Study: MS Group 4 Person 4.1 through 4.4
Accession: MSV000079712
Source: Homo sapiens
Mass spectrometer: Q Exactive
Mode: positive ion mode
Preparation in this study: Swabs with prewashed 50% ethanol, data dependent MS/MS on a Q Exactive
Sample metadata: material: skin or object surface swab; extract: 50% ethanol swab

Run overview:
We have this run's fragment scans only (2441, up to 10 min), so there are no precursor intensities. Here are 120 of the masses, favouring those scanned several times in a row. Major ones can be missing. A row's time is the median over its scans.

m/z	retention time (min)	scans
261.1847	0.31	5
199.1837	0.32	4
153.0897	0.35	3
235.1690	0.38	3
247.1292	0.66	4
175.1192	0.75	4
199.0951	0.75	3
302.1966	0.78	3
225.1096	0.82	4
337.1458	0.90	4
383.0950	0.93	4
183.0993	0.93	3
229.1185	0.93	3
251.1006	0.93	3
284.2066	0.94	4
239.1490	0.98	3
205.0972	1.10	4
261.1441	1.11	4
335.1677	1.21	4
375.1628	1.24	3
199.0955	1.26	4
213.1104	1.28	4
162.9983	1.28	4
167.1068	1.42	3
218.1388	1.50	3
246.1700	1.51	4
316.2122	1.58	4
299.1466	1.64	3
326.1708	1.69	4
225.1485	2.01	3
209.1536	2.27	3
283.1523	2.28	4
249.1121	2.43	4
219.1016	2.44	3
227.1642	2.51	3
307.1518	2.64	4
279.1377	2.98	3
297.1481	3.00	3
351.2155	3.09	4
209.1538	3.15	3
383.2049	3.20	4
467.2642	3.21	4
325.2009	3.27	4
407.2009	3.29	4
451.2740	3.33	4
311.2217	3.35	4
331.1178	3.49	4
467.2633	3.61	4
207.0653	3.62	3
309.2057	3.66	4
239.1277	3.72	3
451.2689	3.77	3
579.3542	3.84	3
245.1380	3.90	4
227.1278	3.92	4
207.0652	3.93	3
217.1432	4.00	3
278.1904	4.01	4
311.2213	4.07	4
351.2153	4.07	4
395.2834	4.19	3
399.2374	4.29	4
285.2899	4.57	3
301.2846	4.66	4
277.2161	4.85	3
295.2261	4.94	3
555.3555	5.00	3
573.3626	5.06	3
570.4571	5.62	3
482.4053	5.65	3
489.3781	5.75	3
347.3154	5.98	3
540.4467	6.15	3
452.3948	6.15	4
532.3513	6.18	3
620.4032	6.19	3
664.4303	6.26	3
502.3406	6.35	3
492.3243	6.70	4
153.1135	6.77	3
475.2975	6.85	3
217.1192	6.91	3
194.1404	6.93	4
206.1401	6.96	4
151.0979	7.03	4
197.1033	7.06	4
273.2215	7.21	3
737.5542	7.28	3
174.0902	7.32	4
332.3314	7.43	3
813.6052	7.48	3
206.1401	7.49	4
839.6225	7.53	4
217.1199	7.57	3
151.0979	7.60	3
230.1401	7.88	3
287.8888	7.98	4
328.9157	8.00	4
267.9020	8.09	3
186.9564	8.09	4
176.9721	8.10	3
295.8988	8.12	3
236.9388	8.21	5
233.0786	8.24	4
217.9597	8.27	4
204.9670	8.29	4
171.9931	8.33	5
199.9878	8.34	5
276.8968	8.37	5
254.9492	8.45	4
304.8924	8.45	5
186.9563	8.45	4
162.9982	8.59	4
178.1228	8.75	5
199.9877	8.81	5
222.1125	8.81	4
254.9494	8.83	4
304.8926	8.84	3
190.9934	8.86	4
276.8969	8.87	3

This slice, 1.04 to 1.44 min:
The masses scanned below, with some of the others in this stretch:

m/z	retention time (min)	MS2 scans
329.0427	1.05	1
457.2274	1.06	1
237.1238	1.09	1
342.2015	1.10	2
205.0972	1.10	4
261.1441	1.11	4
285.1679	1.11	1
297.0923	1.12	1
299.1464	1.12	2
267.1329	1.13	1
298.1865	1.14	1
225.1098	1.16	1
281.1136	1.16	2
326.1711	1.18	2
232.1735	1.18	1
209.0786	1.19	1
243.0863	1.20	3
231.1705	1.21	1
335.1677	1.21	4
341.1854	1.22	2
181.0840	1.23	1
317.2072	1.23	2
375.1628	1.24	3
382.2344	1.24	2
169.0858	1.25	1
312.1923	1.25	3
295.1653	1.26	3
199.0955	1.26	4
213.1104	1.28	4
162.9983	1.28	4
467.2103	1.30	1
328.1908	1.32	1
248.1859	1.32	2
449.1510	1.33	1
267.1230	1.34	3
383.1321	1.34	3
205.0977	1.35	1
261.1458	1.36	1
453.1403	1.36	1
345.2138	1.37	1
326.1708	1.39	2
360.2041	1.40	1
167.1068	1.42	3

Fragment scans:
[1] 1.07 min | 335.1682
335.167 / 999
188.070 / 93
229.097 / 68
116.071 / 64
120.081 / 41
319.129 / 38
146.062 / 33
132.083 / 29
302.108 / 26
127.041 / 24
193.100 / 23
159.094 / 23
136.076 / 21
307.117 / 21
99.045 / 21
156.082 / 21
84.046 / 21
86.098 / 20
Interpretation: By mass alone: 136.076 C8H10NO+, 120.081 C8H10N+, 116.071 C5H10NO2+. Commonly read as 136.076 (tyrosine immonium), 120.081 (phenylalanine immonium), though other structures fit. No confident formula. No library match.

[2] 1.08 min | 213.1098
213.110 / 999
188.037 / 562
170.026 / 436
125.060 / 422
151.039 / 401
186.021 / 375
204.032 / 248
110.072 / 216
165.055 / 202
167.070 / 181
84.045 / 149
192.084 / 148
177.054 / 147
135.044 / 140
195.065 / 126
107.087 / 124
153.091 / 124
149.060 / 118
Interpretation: No confident formula. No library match.

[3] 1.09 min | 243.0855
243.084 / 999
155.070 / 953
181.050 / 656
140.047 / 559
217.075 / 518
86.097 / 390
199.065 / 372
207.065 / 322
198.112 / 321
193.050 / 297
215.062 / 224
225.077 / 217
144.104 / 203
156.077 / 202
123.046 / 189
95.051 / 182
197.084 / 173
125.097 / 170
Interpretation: Precursor loses 2 H2O to 207.065. No confident formula. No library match.

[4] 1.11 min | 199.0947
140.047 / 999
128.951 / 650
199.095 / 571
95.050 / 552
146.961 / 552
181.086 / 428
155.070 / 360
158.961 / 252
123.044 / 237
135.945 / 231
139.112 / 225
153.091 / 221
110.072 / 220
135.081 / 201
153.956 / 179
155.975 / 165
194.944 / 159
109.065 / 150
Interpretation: By mass alone: 155.070 C8H11O3+, 123.044 C7H7O2+. No confident formula. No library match.

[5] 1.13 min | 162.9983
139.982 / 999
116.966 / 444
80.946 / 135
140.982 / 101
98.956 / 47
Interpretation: Reads as inorganic or metal-containing ion.

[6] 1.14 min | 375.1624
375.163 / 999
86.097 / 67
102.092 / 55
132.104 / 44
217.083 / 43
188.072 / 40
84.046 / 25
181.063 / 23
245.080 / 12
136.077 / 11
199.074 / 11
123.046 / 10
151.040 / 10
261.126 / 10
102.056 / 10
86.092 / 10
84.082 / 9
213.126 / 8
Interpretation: By mass alone: 102.092 C5H12NO+, 86.097 C5H12N+. Commonly read as 86.097 (leucine or isoleucine immonium), though other structures fit. No confident formula. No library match.

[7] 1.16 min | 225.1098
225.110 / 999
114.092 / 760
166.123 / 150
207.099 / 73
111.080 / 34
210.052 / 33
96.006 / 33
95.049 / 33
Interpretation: Ion formula probably C10H18NaO4+. This scan alone may not settle the call.

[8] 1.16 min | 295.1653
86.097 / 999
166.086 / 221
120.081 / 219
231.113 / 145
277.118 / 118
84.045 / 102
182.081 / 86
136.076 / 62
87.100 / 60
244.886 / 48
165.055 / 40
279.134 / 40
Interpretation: Tentatively H-Leu-Tyr-OH, CC(C)CC(N)C(=O)NC(Cc1ccc(O)cc1)C(=O)O or a related isomer (C15H22N2O4, [M+H]+). Likely class: Carboxylic acids and derivatives.
Annotated peaks:
- 84.045: C4H6NO+
- 86.097: C5H12N+
- 120.081: C8H10N+
- 136.076: C8H10NO+
- 165.055: C9H9O3+
- 166.086: C9H12NO2+
- 182.081: C9H12NO3+
- 231.113: C13H15N2O2+
- 279.134: C14H19N2O4+ (loss of CH4)

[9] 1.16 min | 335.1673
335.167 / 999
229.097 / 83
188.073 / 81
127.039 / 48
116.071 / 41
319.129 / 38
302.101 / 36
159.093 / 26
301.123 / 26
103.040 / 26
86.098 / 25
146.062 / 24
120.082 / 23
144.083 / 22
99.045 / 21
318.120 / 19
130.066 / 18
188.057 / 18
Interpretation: By mass alone: 130.066 C9H8N+, 127.039 C6H7O3+, 116.071 C5H10NO2+. Commonly read as 130.066 (indole methylene), though other structures fit. No confident formula. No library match.

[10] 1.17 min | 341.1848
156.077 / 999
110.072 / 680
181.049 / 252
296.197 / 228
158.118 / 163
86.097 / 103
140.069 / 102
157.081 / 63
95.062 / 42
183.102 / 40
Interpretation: By mass alone: 86.097 C5H12N+. No confident formula. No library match.

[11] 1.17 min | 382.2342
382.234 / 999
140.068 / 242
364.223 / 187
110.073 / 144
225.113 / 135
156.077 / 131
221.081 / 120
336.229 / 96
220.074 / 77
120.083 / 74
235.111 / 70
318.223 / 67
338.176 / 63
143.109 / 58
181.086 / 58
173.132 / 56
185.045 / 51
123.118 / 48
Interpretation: Precursor loses H2O to 364.223, CH2O2 to 336.229. By mass alone: 173.132 C13H17+. No confident formula. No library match.

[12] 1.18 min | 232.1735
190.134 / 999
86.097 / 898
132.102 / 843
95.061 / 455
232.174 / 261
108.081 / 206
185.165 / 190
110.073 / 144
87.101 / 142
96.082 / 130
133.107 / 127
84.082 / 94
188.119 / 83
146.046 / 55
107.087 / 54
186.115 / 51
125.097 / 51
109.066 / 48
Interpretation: Ion C11H23N2O3+, likely [M+H]+ of C11H22N2O3; structure open. What was isolated is the M+1 isotope of that ion.

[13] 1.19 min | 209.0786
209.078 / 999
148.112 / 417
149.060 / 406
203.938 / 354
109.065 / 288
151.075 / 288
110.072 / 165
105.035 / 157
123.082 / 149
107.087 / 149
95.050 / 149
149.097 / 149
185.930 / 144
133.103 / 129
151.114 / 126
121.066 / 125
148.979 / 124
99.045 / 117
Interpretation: By mass alone: 109.065 C7H9O+. No confident formula. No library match.

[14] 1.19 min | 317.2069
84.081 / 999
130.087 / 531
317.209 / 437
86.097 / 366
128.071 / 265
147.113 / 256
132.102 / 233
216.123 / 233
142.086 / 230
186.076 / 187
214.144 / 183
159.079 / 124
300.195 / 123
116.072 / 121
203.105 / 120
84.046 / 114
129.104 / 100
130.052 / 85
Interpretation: Ion C15H29N2O5+, likely [M+H]+ of C15H28N2O5; structure open. Likely class: Carboxylic acids and derivatives.
Ranked candidates for C15H28N2O5 [M+H]+:
- 9-[[(5S)-5-amino-5-carboxypentyl]amino]-9-oxononanoic acid, NC(CCCCNC(=O)CCCCCCCC(=O)O)C(=O)O (0.10)
- 9-[[(1S)-5-amino-1-carboxypentyl]amino]-9-oxononanoic acid, NCCCCC(NC(=O)CCCCCCCC(=O)O)C(=O)O (in silico) (0.08)
- something else (0.82)
Annotated peaks:
- 84.081: C5H10N+
- 86.097: C5H12N+
- 128.071: C6H10NO2+
- 130.087: C6H12NO2+
- 132.102: C6H14NO2+
- 142.086: C7H12NO2+
- 147.113: C6H15N2O2+
- 186.076: C8H12NO4+
- 214.144: C11H20NO3+
- 216.123: C10H18NO4+
- 317.209: precursor

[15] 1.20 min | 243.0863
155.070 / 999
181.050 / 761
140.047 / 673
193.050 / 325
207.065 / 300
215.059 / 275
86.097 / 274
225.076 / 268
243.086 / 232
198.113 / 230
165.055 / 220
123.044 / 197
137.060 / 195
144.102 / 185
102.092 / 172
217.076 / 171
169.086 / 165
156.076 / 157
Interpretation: Precursor loses H2O to 225.076, 2 H2O to 207.065, C2H2O3 to 169.086. By mass alone: 123.044 C7H7O2+. No confident formula. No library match.

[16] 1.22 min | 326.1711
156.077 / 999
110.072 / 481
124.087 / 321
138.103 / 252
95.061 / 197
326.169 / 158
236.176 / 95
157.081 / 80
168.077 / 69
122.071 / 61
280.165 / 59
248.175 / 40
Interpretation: Ion C15H24N3O5+, likely [M+H]+ of C15H23N3O5; structure open. Likely class: Carboxylic acids and derivatives.
Ranked candidates for C15H23N3O5 [M+H]+:
- O=C(O)CCCCCCCC(=O)NC(Cc1cnc[nH]1)C(=O)O (in silico) (0.13)
- something else (0.87)
Annotated peaks:
- 95.061: C5H7N2+
- 110.072: C5H8N3+
- 122.071: C6H8N3+
- 124.087: C6H10N3+
- 138.103: C7H12N3+
- 156.077: C6H10N3O2+
- 168.077: C7H10N3O2+
- 236.176: C13H22N3O+ (loss of C2H2O4)
- 248.175: C14H22N3O+ (loss of CH2O4)
- 280.165: C14H22N3O3+ (loss of CH2O2)
- 326.169: precursor

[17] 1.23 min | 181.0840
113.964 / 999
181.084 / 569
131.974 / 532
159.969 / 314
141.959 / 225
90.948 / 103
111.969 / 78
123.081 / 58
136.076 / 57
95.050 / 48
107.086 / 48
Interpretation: Reads as inorganic or metal-containing ion.

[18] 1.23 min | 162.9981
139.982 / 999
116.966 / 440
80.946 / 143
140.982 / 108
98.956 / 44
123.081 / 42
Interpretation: Reads as inorganic or metal-containing ion.

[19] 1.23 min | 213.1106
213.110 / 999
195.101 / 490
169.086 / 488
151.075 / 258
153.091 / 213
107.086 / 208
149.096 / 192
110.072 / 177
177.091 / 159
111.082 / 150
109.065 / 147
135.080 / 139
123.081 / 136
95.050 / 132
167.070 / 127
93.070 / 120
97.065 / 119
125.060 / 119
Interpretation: Precursor loses H2O to 195.101. By mass alone: 149.096 C10H13O+, 123.081 C8H11O+, 109.065 C7H9O+, 107.086 C8H11+, 97.065 C6H9O+, 93.070 C7H9+. No confident formula. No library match.

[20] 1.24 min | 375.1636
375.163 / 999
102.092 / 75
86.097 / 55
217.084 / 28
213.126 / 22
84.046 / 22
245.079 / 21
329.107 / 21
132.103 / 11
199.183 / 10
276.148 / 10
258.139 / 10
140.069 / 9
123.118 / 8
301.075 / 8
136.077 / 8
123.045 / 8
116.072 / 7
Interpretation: By mass alone: 123.118 C9H15+, 102.092 C5H12NO+, 86.097 C5H12N+. Commonly read as 86.097 (leucine or isoleucine immonium), though other structures fit. No confident formula. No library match.

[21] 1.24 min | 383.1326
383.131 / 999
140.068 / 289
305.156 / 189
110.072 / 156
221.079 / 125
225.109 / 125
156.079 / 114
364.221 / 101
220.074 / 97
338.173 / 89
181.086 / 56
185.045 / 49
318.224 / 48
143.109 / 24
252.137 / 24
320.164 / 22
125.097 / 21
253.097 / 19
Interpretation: Ion formula probably C16H24NaO9+. This scan alone may not settle the call.

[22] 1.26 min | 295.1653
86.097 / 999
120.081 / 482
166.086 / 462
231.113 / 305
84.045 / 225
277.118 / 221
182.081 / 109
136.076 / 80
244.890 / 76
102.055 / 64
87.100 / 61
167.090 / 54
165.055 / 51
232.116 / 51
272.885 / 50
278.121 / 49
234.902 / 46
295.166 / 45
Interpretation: Tentatively H-Leu-Tyr-OH, CC(C)CC(N)C(=O)NC(Cc1ccc(O)cc1)C(=O)O or a related isomer (C15H22N2O4, [M+H]+). Likely class: Carboxylic acids and derivatives.
Annotated peaks:
- 84.045: C4H6NO+
- 86.097: C5H12N+
- 102.055: C4H8NO2+
- 120.081: C8H10N+
- 136.076: C8H10NO+
- 165.055: C9H9O3+
- 166.086: C9H12NO2+
- 182.081: C9H12NO3+
- 231.113: C13H15N2O2+
- 295.166: precursor

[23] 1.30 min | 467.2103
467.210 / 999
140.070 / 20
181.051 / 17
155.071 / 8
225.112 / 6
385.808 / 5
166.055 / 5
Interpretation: Ion formula probably C18H36NaO12+. This scan alone may not settle the call.

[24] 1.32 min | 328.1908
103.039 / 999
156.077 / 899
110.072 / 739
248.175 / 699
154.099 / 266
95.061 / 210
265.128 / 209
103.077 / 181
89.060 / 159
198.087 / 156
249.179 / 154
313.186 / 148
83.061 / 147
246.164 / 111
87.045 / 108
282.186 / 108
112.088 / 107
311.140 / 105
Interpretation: Ion formula probably C20H26NO3+.

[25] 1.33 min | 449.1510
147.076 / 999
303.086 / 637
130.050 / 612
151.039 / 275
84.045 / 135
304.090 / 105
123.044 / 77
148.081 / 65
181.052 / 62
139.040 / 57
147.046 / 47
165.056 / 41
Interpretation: By mass alone: 147.076 C5H11N2O3+, 130.050 C5H8NO3+, 123.044 C7H7O2+, 84.045 C4H6NO+. No confident formula. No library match.

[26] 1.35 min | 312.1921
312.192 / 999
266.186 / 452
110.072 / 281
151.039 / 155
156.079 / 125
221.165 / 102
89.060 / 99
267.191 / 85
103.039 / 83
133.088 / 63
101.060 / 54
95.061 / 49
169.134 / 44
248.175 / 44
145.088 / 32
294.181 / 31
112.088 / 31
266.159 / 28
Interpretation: Ion C15H26N3O4+, likely [M+H]+ of C15H25N3O4; structure open.
Ranked candidates for C15H25N3O4 [M+H]+:
- CCCCCC1OC(O)CC1n1cnc(CC(N)C(=O)O)c1 (0.09)
- O=C(CCCCCCCCO)NC(Cc1cnc[nH]1)C(=O)O (in silico) (0.06)
- something else (0.85)
Annotated peaks:
- 95.061: C5H7N2+
- 101.060: C5H9O2+
- 103.039: C4H7O3+
- 110.072: C5H8N3+
- 151.039: C8H7O3+
- 169.134: C9H17N2O+
- 221.165: C13H21N2O+ (loss of C2H5NO3)
- 248.175: C14H22N3O+ (loss of CH2O2 + H2O)
- 266.186: C14H24N3O2+ (loss of CH2O2)
- 294.181: C15H24N3O3+ (loss of H2O)
- 312.192: precursor

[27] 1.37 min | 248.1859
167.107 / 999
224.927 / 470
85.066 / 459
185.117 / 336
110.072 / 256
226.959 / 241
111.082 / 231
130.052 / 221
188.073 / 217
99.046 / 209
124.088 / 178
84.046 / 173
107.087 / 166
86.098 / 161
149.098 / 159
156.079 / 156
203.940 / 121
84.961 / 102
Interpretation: Ion formula probably C12H26NO4+.

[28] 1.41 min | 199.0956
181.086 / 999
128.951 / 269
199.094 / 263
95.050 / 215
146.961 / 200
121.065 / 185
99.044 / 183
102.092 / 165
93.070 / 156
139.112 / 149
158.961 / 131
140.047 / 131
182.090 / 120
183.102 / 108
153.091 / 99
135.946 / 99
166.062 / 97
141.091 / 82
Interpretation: Ion C10H15O4+, likely [M+H]+ of C10H14O4; structure open.
Annotated peaks:
- 93.070: C7H9+
- 95.050: C6H7O+
- 99.044: C5H7O2+
- 121.065: C8H9O+ (loss of C2H6O3)
- 140.047: C7H8O3+•
- 141.091: C8H13O2+ (loss of C2H2O2)
- 153.091: C9H13O2+ (loss of CH2O2)
- 181.086: C10H13O3+ (loss of H2O)
- 199.094: precursor

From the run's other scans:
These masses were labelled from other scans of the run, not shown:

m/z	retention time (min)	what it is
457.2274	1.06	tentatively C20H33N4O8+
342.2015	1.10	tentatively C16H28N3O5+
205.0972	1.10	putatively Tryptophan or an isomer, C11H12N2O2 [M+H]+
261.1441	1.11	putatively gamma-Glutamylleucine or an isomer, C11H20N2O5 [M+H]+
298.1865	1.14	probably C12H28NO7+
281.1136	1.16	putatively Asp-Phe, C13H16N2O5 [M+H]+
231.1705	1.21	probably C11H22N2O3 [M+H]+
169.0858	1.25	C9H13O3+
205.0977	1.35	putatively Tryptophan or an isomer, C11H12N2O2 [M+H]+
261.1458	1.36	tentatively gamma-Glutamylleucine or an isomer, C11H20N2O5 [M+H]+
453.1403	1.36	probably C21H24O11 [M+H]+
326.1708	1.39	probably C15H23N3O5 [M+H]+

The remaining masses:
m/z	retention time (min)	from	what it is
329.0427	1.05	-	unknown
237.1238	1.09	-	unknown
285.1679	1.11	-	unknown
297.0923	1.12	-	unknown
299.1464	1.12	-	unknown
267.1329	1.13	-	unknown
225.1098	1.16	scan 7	tentatively C10H18NaO4+
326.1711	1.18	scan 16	probably C15H23N3O5 [M+H]+
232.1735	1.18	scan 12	perhaps an isotope peak of C11H23N2O3+
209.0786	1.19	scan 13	unknown
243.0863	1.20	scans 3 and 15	unknown
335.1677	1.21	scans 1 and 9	unknown
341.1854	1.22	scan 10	unknown
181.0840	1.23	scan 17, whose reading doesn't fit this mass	unknown
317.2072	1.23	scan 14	probably C15H28N2O5 [M+H]+
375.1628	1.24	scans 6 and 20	unknown
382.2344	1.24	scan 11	unknown
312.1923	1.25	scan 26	probably C15H25N3O4 [M+H]+
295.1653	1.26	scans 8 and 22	tentatively H-Leu-Tyr-OH or an isomer, C15H22N2O4 [M+H]+
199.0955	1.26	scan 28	probably C10H14O4 [M+H]+
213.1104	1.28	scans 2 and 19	unknown
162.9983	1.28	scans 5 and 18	probably an inorganic or metal-containing ion
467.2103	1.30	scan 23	tentatively C18H36NaO12+
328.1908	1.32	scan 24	tentatively C20H26NO3+
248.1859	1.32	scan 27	tentatively C12H26NO4+
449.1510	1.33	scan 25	unknown
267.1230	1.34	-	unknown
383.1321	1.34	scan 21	tentatively C16H24NaO9+
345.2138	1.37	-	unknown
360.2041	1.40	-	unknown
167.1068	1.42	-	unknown